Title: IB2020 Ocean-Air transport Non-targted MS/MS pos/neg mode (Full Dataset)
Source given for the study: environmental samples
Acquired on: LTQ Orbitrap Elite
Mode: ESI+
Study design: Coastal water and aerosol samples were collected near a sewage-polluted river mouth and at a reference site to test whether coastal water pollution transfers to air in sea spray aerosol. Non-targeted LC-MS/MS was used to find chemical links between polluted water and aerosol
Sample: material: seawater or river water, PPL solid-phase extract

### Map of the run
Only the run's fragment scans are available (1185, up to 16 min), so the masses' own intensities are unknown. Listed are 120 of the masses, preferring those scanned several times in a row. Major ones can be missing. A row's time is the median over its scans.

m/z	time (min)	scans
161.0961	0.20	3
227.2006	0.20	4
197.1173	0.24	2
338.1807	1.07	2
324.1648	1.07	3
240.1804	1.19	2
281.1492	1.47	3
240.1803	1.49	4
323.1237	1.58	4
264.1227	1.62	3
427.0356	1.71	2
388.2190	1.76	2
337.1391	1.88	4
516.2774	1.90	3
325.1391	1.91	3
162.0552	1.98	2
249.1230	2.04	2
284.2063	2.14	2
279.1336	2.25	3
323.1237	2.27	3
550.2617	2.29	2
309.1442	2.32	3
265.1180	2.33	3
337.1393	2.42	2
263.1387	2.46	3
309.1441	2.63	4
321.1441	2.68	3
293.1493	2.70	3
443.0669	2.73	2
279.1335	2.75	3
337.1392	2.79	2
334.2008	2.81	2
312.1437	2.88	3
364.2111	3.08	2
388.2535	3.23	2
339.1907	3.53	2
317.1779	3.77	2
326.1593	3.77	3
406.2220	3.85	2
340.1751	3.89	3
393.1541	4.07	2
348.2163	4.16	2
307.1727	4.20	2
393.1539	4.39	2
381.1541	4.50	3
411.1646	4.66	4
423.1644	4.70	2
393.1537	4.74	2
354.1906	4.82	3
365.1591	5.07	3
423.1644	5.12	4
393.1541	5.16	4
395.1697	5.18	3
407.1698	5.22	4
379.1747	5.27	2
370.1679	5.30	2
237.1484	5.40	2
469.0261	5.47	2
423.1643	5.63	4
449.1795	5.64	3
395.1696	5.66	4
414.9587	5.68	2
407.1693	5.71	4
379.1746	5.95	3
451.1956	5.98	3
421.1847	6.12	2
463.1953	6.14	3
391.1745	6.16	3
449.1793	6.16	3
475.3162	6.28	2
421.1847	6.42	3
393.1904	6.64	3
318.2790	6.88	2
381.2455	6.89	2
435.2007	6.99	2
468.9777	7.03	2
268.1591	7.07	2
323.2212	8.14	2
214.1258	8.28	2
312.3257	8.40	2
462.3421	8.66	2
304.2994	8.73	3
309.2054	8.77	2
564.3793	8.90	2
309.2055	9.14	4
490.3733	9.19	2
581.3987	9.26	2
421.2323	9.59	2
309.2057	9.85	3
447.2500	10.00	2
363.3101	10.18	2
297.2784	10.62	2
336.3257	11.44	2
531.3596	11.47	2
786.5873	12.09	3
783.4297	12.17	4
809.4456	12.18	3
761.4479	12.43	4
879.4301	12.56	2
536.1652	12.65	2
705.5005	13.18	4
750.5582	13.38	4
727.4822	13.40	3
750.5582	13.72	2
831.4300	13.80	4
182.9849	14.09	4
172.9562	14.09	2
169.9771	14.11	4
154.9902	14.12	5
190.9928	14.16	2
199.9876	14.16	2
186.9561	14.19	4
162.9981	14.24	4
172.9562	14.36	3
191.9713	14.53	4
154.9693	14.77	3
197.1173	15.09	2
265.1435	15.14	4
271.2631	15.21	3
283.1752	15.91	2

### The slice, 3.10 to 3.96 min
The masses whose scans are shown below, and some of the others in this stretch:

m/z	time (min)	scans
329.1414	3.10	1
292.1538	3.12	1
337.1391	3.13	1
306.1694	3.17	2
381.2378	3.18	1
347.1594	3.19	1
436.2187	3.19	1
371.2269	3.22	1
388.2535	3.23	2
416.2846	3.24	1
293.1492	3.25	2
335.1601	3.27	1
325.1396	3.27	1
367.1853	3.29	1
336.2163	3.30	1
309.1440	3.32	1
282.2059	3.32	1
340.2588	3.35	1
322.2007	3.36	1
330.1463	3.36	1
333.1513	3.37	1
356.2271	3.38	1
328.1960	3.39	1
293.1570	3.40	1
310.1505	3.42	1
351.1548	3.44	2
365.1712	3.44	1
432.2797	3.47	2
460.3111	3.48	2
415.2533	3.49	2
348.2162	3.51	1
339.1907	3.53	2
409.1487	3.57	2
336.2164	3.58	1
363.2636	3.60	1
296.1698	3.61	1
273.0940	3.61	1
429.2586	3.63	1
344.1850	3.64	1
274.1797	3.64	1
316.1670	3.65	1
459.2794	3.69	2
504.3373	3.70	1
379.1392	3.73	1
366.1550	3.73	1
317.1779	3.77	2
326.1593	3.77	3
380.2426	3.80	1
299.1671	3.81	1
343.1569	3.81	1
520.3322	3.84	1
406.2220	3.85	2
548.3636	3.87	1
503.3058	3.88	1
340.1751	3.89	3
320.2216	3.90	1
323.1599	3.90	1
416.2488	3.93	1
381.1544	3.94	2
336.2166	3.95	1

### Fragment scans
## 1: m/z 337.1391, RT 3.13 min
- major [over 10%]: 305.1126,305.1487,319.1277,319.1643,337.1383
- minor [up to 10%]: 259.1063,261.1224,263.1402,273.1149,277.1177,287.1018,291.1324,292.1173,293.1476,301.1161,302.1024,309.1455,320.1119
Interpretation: Tentative composition C16H21N2O6+. (p = 0.81).
Peak formulas, by exact mass: m/z 259.1063 C14H15N2O3+ (C2H6O3 lost); m/z 261.1224 C14H17N2O3+ (C2H4O3 lost); m/z 277.1177 C14H17N2O4+ (C2H4O2 lost); m/z 287.1018 C15H15N2O4+; m/z 291.1324 C15H19N2O4+ (CH2O2 lost); m/z 292.1173 C15H18NO5+ (CH3NO lost); m/z 293.1476 C15H21N2O4+ (CO2 lost); m/z 301.1161 C16H17N2O4+ (2 H2O lost); m/z 305.1126 C15H17N2O5+ (CH4O lost); m/z 319.1277 C16H19N2O5+ (H2O lost); m/z 320.1119 C16H18NO6+ (NH3 lost); m/z 337.1383 C16H21N2O6+ precursor

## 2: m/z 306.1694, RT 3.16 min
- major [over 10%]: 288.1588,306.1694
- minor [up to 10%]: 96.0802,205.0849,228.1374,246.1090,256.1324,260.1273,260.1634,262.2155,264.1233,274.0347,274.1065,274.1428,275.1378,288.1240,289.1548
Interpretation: Ion C17H24NO4+, likely [M+H]+ of C17H23NO4; structure open. (p = 0.92).
Peak formulas, by exact mass: m/z 96.0802 C6H10N+; m/z 205.0849 C12H13O3+ (C5H11NO lost); m/z 228.1374 C15H18NO+ (C2H6O3 lost); m/z 256.1324 C16H18NO2+; m/z 260.1273 C15H18NO3+ (C2H6O lost); m/z 260.1634 C16H22NO2+ (CH2O2 lost); m/z 274.1428 C16H20NO3+ (CH4O lost); m/z 288.1588 C17H22NO3+ (H2O lost); m/z 306.1694 C17H24NO4+ precursor
Ranked candidates for C17H23NO4 [M+H]+: 0.21 COC1CC=C2CCN3CCCC4(O)COC(=O)C=C4C23C1; 0.06 COC1CC=C2CCN3CCCC4(CO)OC(=O)C=C4C23C1; 0.04 CCC1=CC2CC3(OC(=O)C=C13)C1CCC(C(OC)OC)N21; 0.03 COC(=O)CCC1CC2=CC(=O)OC23CC1N1CCCCC13 (in silico); 0.66 not listed

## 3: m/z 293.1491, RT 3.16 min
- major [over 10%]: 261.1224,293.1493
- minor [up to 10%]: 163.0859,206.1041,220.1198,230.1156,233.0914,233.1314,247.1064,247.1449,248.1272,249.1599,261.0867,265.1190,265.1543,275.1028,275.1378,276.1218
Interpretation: Ion C15H21N2O4+, likely [M+H]+ of C15H20N2O4; structure open. (p = 0.74).
Peak formulas, by exact mass: m/z 163.0859 C9H11N2O+ (C6H10O3 lost); m/z 206.1041 C11H14N2O2+•; m/z 230.1156 C14H16NO2+ (CH5NO2 lost); m/z 233.0914 C12H13N2O3+ (C3H8O lost); m/z 247.1064 C13H15N2O3+ (C2H6O lost); m/z 248.1272 C14H18NO3+ (CH3NO lost); m/z 261.1224 C14H17N2O3+ (CH4O lost); m/z 275.1378 C15H19N2O3+ (H2O lost); m/z 276.1218 C15H18NO4+ (NH3 lost); m/z 293.1493 C15H21N2O4+ precursor
Ranked candidates for C15H20N2O4 [M+H]+: 0.12 Bripiodionen, CC(C)C1OC(=C2C(=O)C(CC(N)=O)N=C2O)C=CC1C; 0.09 Epiderstatin, CC1CC(C)C(O)=NC1=CC(=O)CC1CC(=O)N=C(O)C1; 0.79 not listed

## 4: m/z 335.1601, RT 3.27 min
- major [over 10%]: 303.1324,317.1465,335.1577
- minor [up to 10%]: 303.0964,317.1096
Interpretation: Ion formula C17H23N2O5+; adduct and structure open. (p = 0.98).
Peak formulas, by exact mass: m/z 303.1324 C16H19N2O4+ (CH4O lost); m/z 335.1577 C17H23N2O5+ precursor

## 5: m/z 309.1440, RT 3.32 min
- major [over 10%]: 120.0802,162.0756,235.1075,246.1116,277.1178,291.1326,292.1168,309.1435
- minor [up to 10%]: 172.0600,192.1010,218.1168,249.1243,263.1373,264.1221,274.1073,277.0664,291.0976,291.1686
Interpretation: Ion C15H21N2O5+, likely [M+H]+ of C15H20N2O5; structure open. (p = 0.87).
Peak formulas, by exact mass: m/z 120.0802 C8H10N+ (C7H11NO5 lost); m/z 162.0756 C6H12NO4+ (C9H9NO lost); m/z 172.0600 C7H10NO4+ (C8H11NO lost); m/z 192.1010 C11H14NO2+ (C4H7NO3 lost); m/z 218.1168 C13H16NO2+ (C2H5NO3 lost); m/z 246.1116 C14H16NO3+ (CH5NO2 lost); m/z 263.1373 C14H19N2O3+ (CH2O2 lost); m/z 264.1221 C14H18NO4+ (CH3NO lost); m/z 277.1178 C14H17N2O4+ (CH4O lost); m/z 291.1326 C15H19N2O4+ (H2O lost); m/z 292.1168 C15H18NO5+ (NH3 lost); m/z 309.1435 C15H21N2O5+ precursor
Ranked candidates for C15H20N2O5 [M+H]+: 0.12 NC(Cc1ccccc1)C(=O)NC(CCCC(=O)O)C(=O)O (in silico); 0.88 not listed

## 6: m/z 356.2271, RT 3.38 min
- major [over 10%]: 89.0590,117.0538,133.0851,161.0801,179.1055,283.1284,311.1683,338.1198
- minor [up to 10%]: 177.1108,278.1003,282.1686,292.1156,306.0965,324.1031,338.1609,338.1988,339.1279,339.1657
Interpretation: Ion C15H34NO8+, likely [M+NH4]+ of C15H30O8; structure open. (p = 0.92).
Peak formulas, by exact mass: m/z 89.0590 C4H9O2+; m/z 117.0538 C5H9O3+; m/z 133.0851 C6H13O3+; m/z 161.0801 C7H13O4+; m/z 177.1108 C8H17O4+ (C7H17NO4 lost); m/z 179.1055 C11H15O2+; m/z 311.1683 C13H27O8+ (C2H7N lost)
Ranked candidates for C15H30O8 [M+NH4]+: 0.10 CCOCCOCCOCCOCCOCCOCC(=O)OC; 0.03 CCOC(=O)CCOCCOCCOCCOCCOCCO; 0.87 not listed

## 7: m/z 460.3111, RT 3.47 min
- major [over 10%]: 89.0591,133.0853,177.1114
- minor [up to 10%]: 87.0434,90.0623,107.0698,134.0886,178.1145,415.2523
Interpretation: Tentatively PEG-10EO, CCOCCOCCOCCOCCOCCOCCOCCOCCOCCO (C20H42O10, [M+NH4]+). (p = 0.54). Class: Organooxygen compounds.
Peak formulas, by exact mass: m/z 87.0434 C4H7O2+; m/z 89.0591 C4H9O2+; m/z 107.0698 C4H11O3+; m/z 133.0853 C6H13O3+; m/z 177.1114 C8H17O4+; m/z 415.2523 C18H39O10+ (C2H7N lost)
Ranked candidates for C20H42O10 [M+NH4]+: 0.54 PEG-10EO, CCOCCOCCOCCOCCOCCOCCOCCOCCOCCO; 0.46 not listed

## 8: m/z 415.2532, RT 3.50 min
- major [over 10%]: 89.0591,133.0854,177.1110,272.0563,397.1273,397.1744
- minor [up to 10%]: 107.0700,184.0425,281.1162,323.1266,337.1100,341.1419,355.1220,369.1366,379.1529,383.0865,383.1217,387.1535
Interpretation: Tentatively Nonaethylene glycol, OCCOCCOCCOCCOCCOCCOCCOCCOCCO (C18H38O10, [M+H]+). (p = 0.58). Class: Organooxygen compounds.
Peak formulas, by exact mass: m/z 89.0591 C4H9O2+; m/z 107.0700 C4H11O3+; m/z 133.0854 C6H13O3+; m/z 177.1110 C8H17O4+
Ranked candidates for C18H38O10 [M+H]+: 0.58 Nonaethylene glycol, OCCOCCOCCOCCOCCOCCOCCOCCOCCO; 0.42 not listed

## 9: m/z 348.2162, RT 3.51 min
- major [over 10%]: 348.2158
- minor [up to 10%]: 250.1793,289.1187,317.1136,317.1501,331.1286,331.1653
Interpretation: Ion formula C20H30NO4+; adduct and structure open. A better scan would help confirm this.

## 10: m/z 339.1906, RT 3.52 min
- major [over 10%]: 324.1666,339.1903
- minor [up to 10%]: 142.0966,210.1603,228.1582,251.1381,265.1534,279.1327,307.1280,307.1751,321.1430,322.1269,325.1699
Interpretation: Ranked ion formulas (unconfirmed): C17H27N2O5+ 0.82. Top candidate: [M+H]+ of C17H26N2O5. Under C17H27N2O5+: assigned ions: 279.1327 C14H19N2O4+, 265.1534 C14H21N2O3+, 251.1381 C13H19N2O3+, 228.1582 C12H22NO3+.

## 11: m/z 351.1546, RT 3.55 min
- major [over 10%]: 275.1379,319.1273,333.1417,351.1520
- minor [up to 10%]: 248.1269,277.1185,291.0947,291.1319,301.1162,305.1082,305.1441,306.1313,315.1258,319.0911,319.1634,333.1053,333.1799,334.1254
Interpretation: Ion formula C17H23N2O6+; adduct and structure open. (p = 0.97).
Peak formulas, by exact mass: m/z 248.1269 C14H18NO3+ (C3H5NO3 lost); m/z 275.1379 C15H19N2O3+ (C2H4O3 lost); m/z 291.1319 C15H19N2O4+ (C2H4O2 lost); m/z 301.1162 C16H17N2O4+; m/z 306.1313 C16H20NO5+ (CH3NO lost); m/z 319.1273 C16H19N2O5+ (CH4O lost); m/z 333.1417 C17H21N2O5+ (H2O lost); m/z 351.1520 C17H23N2O6+ precursor

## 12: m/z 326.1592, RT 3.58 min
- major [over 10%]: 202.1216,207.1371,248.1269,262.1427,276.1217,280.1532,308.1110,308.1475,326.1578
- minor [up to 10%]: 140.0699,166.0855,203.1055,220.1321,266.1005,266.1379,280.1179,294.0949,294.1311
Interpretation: Ion C16H24NO6+, likely [M+H]+ of C16H23NO6; structure open. (p = 0.95). Class: Carboxylic acids and derivatives.
Peak formulas, by exact mass: m/z 140.0699 C7H10NO2+ (C9H14O4 lost); m/z 166.0855 C9H12NO2+ (C7H12O4 lost); m/z 202.1216 C13H16NO+ (C3H8O5 lost); m/z 203.1055 C13H15O2+ (C3H9NO4 lost); m/z 207.1371 C13H19O2+ (C3H5NO4 lost); m/z 220.1321 C13H18NO2+ (C3H6O4 lost); m/z 248.1269 C14H18NO3+ (C2H6O3 lost); m/z 262.1427 C15H20NO3+ (CH2O2 + H2O lost); m/z 266.1005 C13H16NO5+ (C3H8O lost); m/z 266.1379 C14H20NO4+ (C2H4O2 lost); m/z 276.1217 C15H18NO4+; m/z 280.1532 C15H22NO4+ (CH2O2 lost); m/z 294.1311 C15H20NO5+ (CH4O lost); m/z 308.1475 C16H22NO5+ (H2O lost); m/z 326.1578 C16H24NO6+ precursor

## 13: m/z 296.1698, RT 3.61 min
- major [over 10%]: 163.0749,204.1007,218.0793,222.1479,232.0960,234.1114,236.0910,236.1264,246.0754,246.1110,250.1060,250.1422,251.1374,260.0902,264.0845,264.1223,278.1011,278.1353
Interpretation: Unassigned.

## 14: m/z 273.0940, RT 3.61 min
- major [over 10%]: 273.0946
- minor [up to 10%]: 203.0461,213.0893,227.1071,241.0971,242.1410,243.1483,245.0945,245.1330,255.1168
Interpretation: Tentative composition C10H18NaO7+. This ion alone may not settle the call.

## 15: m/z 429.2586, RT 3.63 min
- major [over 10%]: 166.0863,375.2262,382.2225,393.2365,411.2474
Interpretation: Ion C21H37N2O7+, likely [M+H]+ of C21H36N2O7; structure open. (p = 0.86).
Peak formulas, by exact mass: m/z 166.0863 C9H12NO2+; m/z 375.2262 C21H31N2O4+ (3 H2O lost); m/z 393.2365 C21H33N2O5+ (2 H2O lost); m/z 411.2474 C21H35N2O6+ (H2O lost)

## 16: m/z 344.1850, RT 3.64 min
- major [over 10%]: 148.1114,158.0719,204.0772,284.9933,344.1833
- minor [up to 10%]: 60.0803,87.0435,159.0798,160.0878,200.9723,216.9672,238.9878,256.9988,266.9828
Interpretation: By mass alone: 148.1114 C10H14N+, 87.0435 C4H7O2+.

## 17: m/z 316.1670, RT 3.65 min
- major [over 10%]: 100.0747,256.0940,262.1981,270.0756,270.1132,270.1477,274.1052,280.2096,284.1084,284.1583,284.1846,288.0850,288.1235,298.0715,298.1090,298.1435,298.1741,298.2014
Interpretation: By mass alone: 100.0747 C5H10NO+.

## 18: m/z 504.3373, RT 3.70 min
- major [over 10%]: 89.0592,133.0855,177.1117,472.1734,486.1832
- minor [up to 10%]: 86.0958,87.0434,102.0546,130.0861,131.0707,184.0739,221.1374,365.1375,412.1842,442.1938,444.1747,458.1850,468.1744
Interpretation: Tentatively CCOCCOCCOCCOCCOCCOCCOCCOCCOCCOCCO (C22H46O11, [M+NH4]+). (p = 0.57). Class: Organooxygen compounds.
Peak formulas, by exact mass: m/z 87.0434 C4H7O2+; m/z 89.0592 C4H9O2+; m/z 133.0855 C6H13O3+; m/z 177.1117 C8H17O4+; m/z 221.1374 C10H21O5+
Ranked candidates for C22H46O11 [M+NH4]+: 0.57 CCOCCOCCOCCOCCOCCOCCOCCOCCOCCOCCO; 0.03 OCCOCCOCCOCCOCCCCOCCOCCOCCOCCOCCO; 0.40 not listed

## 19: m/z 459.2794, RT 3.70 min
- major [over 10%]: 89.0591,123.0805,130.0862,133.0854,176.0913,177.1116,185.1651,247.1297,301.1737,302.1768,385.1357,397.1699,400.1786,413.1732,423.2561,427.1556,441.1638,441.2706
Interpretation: Tentatively decaethylene glycol, OCCOCCOCCOCCOCCOCCOCCOCCOCCOCCO (C20H42O11, [M+H]+).

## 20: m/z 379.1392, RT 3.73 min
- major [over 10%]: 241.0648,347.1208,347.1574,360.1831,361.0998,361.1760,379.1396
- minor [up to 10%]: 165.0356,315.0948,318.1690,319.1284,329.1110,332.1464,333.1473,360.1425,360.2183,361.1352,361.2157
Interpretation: Tentative composition C19H23O8+. A better scan would help confirm this.

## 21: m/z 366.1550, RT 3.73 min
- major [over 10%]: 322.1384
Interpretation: Ranked ion formulas (unconfirmed): C18H24NO7+ 0.29.

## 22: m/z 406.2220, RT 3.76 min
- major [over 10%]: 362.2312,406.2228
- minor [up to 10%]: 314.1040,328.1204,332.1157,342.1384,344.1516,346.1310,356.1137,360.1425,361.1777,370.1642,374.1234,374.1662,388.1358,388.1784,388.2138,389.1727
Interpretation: Likely calcium adduct ion: CaC16H36N3O6+. (p = 0.58)

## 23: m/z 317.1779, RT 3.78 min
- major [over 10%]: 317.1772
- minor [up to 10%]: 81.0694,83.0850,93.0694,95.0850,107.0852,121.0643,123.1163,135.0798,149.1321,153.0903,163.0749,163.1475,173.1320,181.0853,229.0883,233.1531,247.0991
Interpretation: Tentative composition C16H29O4S+. This ion alone may not settle the call. (p = 0.74).
Peak formulas, by exact mass: m/z 81.0694 C6H9+; m/z 83.0850 C6H11+; m/z 93.0694 C7H9+; m/z 95.0850 C7H11+; m/z 107.0852 C8H11+; m/z 121.0643 C8H9O+; m/z 123.1163 C9H15+ (C7H14O4S lost); m/z 135.0798 C9H11O+; m/z 149.1321 C11H17+ (C5H12O4S lost); m/z 153.0903 C9H13O2+ (C7H16O2S lost); m/z 163.0749 C10H11O2+; m/z 163.1475 C12H19+ (C4H10O4S lost); m/z 173.1320 C13H17+; m/z 181.0853 C10H13O3+; m/z 229.0883 C11H17O3S+ (C5H12O lost); m/z 233.1531 C15H21O2+; m/z 247.0991 C11H19O4S+ (C5H10 lost); m/z 317.1772 C16H29O4S+ precursor

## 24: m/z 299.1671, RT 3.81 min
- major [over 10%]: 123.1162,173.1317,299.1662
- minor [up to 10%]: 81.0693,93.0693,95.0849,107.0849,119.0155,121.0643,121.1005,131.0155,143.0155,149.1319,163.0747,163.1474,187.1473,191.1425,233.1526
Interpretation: Tentative composition C16H27O3S+. (p = 0.75).
Peak formulas, by exact mass: m/z 81.0693 C6H9+; m/z 93.0693 C7H9+; m/z 95.0849 C7H11+; m/z 107.0849 C8H11+ (C8H16O3S lost); m/z 119.0155 C4H7O2S+ (C12H20O lost); m/z 121.0643 C8H9O+ (C8H18O2S lost); m/z 121.1005 C9H13+ (C7H14O3S lost); m/z 123.1162 C9H15+ (C7H12O3S lost); m/z 131.0155 C5H7O2S+ (C11H20O lost); m/z 143.0155 C6H7O2S+ (C10H20O lost); m/z 149.1319 C11H17+ (C5H10O3S lost); m/z 163.0747 C10H11O2+; m/z 163.1474 C12H19+ (C4H8O3S lost); m/z 173.1317 C13H17+; m/z 187.1473 C14H19+; m/z 191.1425 C13H19O+ (C3H8O2S lost); m/z 233.1526 C15H21O2+; m/z 299.1662 C16H27O3S+ precursor

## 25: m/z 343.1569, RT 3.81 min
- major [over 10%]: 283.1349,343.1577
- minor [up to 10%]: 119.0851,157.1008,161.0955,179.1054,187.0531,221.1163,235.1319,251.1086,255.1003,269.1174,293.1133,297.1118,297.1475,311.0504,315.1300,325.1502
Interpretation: Losses from the precursor: C2H4O2 to 283.1349. By mass alone: 157.1008 C12H13+, 119.0851 C9H11+. Ranked ion formulas (unconfirmed): C17H27O5S+ 0.37.

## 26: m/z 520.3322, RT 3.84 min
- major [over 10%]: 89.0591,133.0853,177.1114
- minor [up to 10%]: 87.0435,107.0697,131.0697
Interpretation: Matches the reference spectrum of undecaethylene glycol. Formula C22H46O12, ion [M+NH4]+, structure OCCOCCOCCOCCOCCOCCOCCOCCOCCOCCOCCO. (Organooxygen compounds).
Peak formulas, by exact mass: m/z 87.0435 C4H7O2+; m/z 89.0591 C4H9O2+ (piece *CCOCCO); m/z 131.0697 C6H11O3+; m/z 133.0853 C6H13O3+ (piece *CCOCCOCCO); m/z 177.1114 C8H17O4+ (piece *CCOCCOCCOCCO)

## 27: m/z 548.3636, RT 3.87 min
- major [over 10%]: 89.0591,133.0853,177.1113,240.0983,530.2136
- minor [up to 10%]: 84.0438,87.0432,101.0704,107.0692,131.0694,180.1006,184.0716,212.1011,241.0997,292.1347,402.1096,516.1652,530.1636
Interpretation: Ion C24H54NO12+, likely [M+NH4]+ of C24H50O12; structure open. (p = 0.90). Class: Organooxygen compounds.
Peak formulas, by exact mass: m/z 87.0432 C4H7O2+; m/z 89.0591 C4H9O2+; m/z 107.0692 C4H11O3+; m/z 131.0694 C6H11O3+; m/z 133.0853 C6H13O3+; m/z 177.1113 C8H17O4+; m/z 180.1006 C10H14NO2+; m/z 240.0983 C12H16O5+•
Ranked candidates for C24H50O12 [M+NH4]+: 0.13 CCOCCOCCOCCOCCOCCOCCOCCOCCOCCOCCOCCO (in silico); 0.87 not listed

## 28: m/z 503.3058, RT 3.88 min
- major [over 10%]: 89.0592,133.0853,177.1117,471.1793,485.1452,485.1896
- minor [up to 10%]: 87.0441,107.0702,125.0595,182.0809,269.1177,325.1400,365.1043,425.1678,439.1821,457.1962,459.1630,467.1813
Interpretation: Comes out with scan 26, and together they fit one molecule, C22H46O12, as [M+NH4]+ there and [M+H]+ here. Likely undecaethylene glycol, OCCOCCOCCOCCOCCOCCOCCOCCOCCOCCOCCO (C22H46O12, [M+H]+). (p = 0.83). Class: Organooxygen compounds.
Peak formulas, by exact mass: m/z 87.0441 C4H7O2+; m/z 89.0592 C4H9O2+ (piece *CCOCCO); m/z 107.0702 C4H11O3+ (piece *OCCOCCO); m/z 125.0595 C7H9O2+; m/z 133.0853 C6H13O3+ (piece *CCOCCOCCO); m/z 177.1117 C8H17O4+ (piece *CCOCCOCCOCCO)
Ranked candidates for C22H46O12 [M+H]+: 0.83 undecaethylene glycol, OCCOCCOCCOCCOCCOCCOCCOCCOCCOCCOCCO; 0.17 not listed

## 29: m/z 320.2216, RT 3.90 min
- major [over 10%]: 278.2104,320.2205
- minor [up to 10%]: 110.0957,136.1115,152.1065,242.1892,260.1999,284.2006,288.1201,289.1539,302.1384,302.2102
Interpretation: Ion formula C19H30NO3+; adduct and structure open. (p = 1.00).
Peak formulas, by exact mass: m/z 110.0957 C7H12N+; m/z 136.1115 C9H14N+ (C10H16O3 lost); m/z 152.1065 C9H14NO+ (C10H16O2 lost); m/z 242.1892 C17H24N+ (C2H6O3 lost); m/z 260.1999 C17H26NO+ (C2H4O2 lost); m/z 278.2104 C17H28NO2+ (C2H2O lost); m/z 302.2102 C19H28NO2+ (H2O lost); m/z 320.2205 C19H30NO3+ precursor

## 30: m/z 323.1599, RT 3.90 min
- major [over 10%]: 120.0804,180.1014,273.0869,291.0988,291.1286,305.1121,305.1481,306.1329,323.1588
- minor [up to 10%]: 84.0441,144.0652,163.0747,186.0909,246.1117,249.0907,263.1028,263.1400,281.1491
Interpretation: Ion C16H23N2O5+, likely [M+H]+ of C16H22N2O5; structure open. (p = 0.98). Class: Carboxylic acids and derivatives.
Peak formulas, by exact mass: m/z 84.0441 C4H6NO+; m/z 120.0804 C8H10N+; m/z 144.0652 C6H10NO3+ (C10H13NO2 lost); m/z 163.0747 C10H11O2+ (C6H12N2O3 lost); m/z 180.1014 C10H14NO2+ (C6H9NO3 lost); m/z 186.0909 C12H12NO+ (C4H11NO4 lost); m/z 246.1117 C14H16NO3+ (C2H7NO2 lost); m/z 281.1491 C14H21N2O4+ (C2H2O lost); m/z 305.1481 C16H21N2O4+ (H2O lost); m/z 306.1329 C16H20NO5+ (NH3 lost); m/z 323.1588 C16H23N2O5+ precursor

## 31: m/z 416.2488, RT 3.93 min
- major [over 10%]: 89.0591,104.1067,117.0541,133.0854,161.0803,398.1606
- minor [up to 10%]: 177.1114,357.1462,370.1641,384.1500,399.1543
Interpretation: Ranked ion formulas (unconfirmed): C17H38NO10+ 0.65. Under C17H38NO10+: fragment formulas: 177.1114 C8H17O4+, 161.0803 C7H13O4+, 133.0854 C6H13O3+, 117.0541 C5H9O3+, 89.0591 C4H9O2+.

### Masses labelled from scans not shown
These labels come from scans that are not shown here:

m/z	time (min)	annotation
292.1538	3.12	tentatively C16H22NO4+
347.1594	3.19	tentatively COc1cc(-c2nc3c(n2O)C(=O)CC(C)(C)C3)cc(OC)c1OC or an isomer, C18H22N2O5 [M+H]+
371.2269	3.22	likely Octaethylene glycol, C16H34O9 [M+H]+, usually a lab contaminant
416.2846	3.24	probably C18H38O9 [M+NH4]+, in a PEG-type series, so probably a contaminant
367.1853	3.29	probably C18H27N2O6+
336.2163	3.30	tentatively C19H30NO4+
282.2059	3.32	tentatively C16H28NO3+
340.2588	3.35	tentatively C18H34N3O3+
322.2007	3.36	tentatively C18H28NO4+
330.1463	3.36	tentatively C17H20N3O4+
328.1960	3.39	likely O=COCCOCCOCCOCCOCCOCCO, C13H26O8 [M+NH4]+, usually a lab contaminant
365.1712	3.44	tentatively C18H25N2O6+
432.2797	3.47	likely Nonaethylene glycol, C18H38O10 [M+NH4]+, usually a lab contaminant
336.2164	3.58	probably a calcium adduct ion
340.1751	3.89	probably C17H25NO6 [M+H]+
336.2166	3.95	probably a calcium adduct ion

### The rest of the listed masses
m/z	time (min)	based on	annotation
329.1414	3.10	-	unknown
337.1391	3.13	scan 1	tentatively C16H21N2O6+
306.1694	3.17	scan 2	probably C17H23NO4 [M+H]+
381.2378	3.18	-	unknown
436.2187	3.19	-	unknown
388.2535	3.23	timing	probably [M+NH4]+ of the molecule that gives 371.2269 (likely Octaethylene glycol), usually a lab contaminant
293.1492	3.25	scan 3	probably C15H20N2O4 [M+H]+
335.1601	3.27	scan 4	C17H23N2O5+
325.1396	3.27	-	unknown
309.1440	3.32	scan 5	probably C15H20N2O5 [M+H]+
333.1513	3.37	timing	probably [M+Na]+ of the molecule that gives 328.1960 (likely O=COCCOCCOCCOCCOCCOCCO), usually a lab contaminant
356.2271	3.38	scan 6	probably C15H30O8 [M+NH4]+
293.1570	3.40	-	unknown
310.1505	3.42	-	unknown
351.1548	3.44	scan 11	C17H23N2O6+
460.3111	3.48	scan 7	tentatively PEG-10EO, C20H42O10 [M+NH4]+, usually a lab contaminant
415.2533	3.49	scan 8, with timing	probably [M+H]+ of the molecule that gives 432.2797 (likely Nonaethylene glycol), usually a lab contaminant
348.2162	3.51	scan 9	probably C20H30NO4+
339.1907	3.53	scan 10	unknown
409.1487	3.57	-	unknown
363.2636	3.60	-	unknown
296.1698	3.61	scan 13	unknown
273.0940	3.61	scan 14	tentatively C10H18NaO7+
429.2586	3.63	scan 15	probably C21H36N2O7 [M+H]+
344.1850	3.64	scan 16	unknown
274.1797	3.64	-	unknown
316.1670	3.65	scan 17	unknown
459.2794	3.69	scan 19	tentatively decaethylene glycol, C20H42O11 [M+H]+, usually a lab contaminant
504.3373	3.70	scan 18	tentatively CCOCCOCCOCCOCCOCCOCCOCCOCCOCCOCCO, C22H46O11 [M+NH4]+, usually a lab contaminant
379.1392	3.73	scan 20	tentatively C19H23O8+
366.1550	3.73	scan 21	unknown
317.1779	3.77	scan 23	tentatively C16H29O4S+
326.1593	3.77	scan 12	probably C16H23NO6 [M+H]+
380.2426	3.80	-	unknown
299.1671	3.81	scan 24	tentatively C16H27O3S+
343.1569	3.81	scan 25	unknown
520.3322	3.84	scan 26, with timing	probably [M+NH4]+ of the molecule that gives 503.3058 (likely undecaethylene glycol), usually a lab contaminant
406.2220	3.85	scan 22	probably a calcium adduct ion
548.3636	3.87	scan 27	probably C24H50O12 [M+NH4]+, in a PEG-type series, so probably a contaminant
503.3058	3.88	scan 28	likely undecaethylene glycol, C22H46O12 [M+H]+, usually a lab contaminant
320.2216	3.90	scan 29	C19H30NO3+
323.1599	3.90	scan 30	probably C16H22N2O5 [M+H]+
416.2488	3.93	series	likely a PEG-type polymer or detergent, in a series 44.026 Da apart in neutral mass
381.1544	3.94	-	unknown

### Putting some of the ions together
- At 3.22 min, 2 masses probably come from one molecule, likely Octaethylene glycol (C16H34O9), usually a lab contaminant: 371.2269 [M+H]+ and 388.2535 [M+NH4]+.
- At 3.39 min, 2 masses probably come from one molecule, likely O=COCCOCCOCCOCCOCCOCCO (C13H26O8), usually a lab contaminant: 328.1960 [M+NH4]+ and 333.1513 [M+Na]+.
- At 3.47 min, 2 masses probably come from one molecule, likely Nonaethylene glycol (C18H38O10), usually a lab contaminant: 432.2797 [M+NH4]+ and 415.2533 [M+H]+.
- At 3.88 min, 2 masses probably come from one molecule, likely undecaethylene glycol (C22H46O12), usually a lab contaminant: 503.3058 [M+H]+ and 520.3322 [M+NH4]+.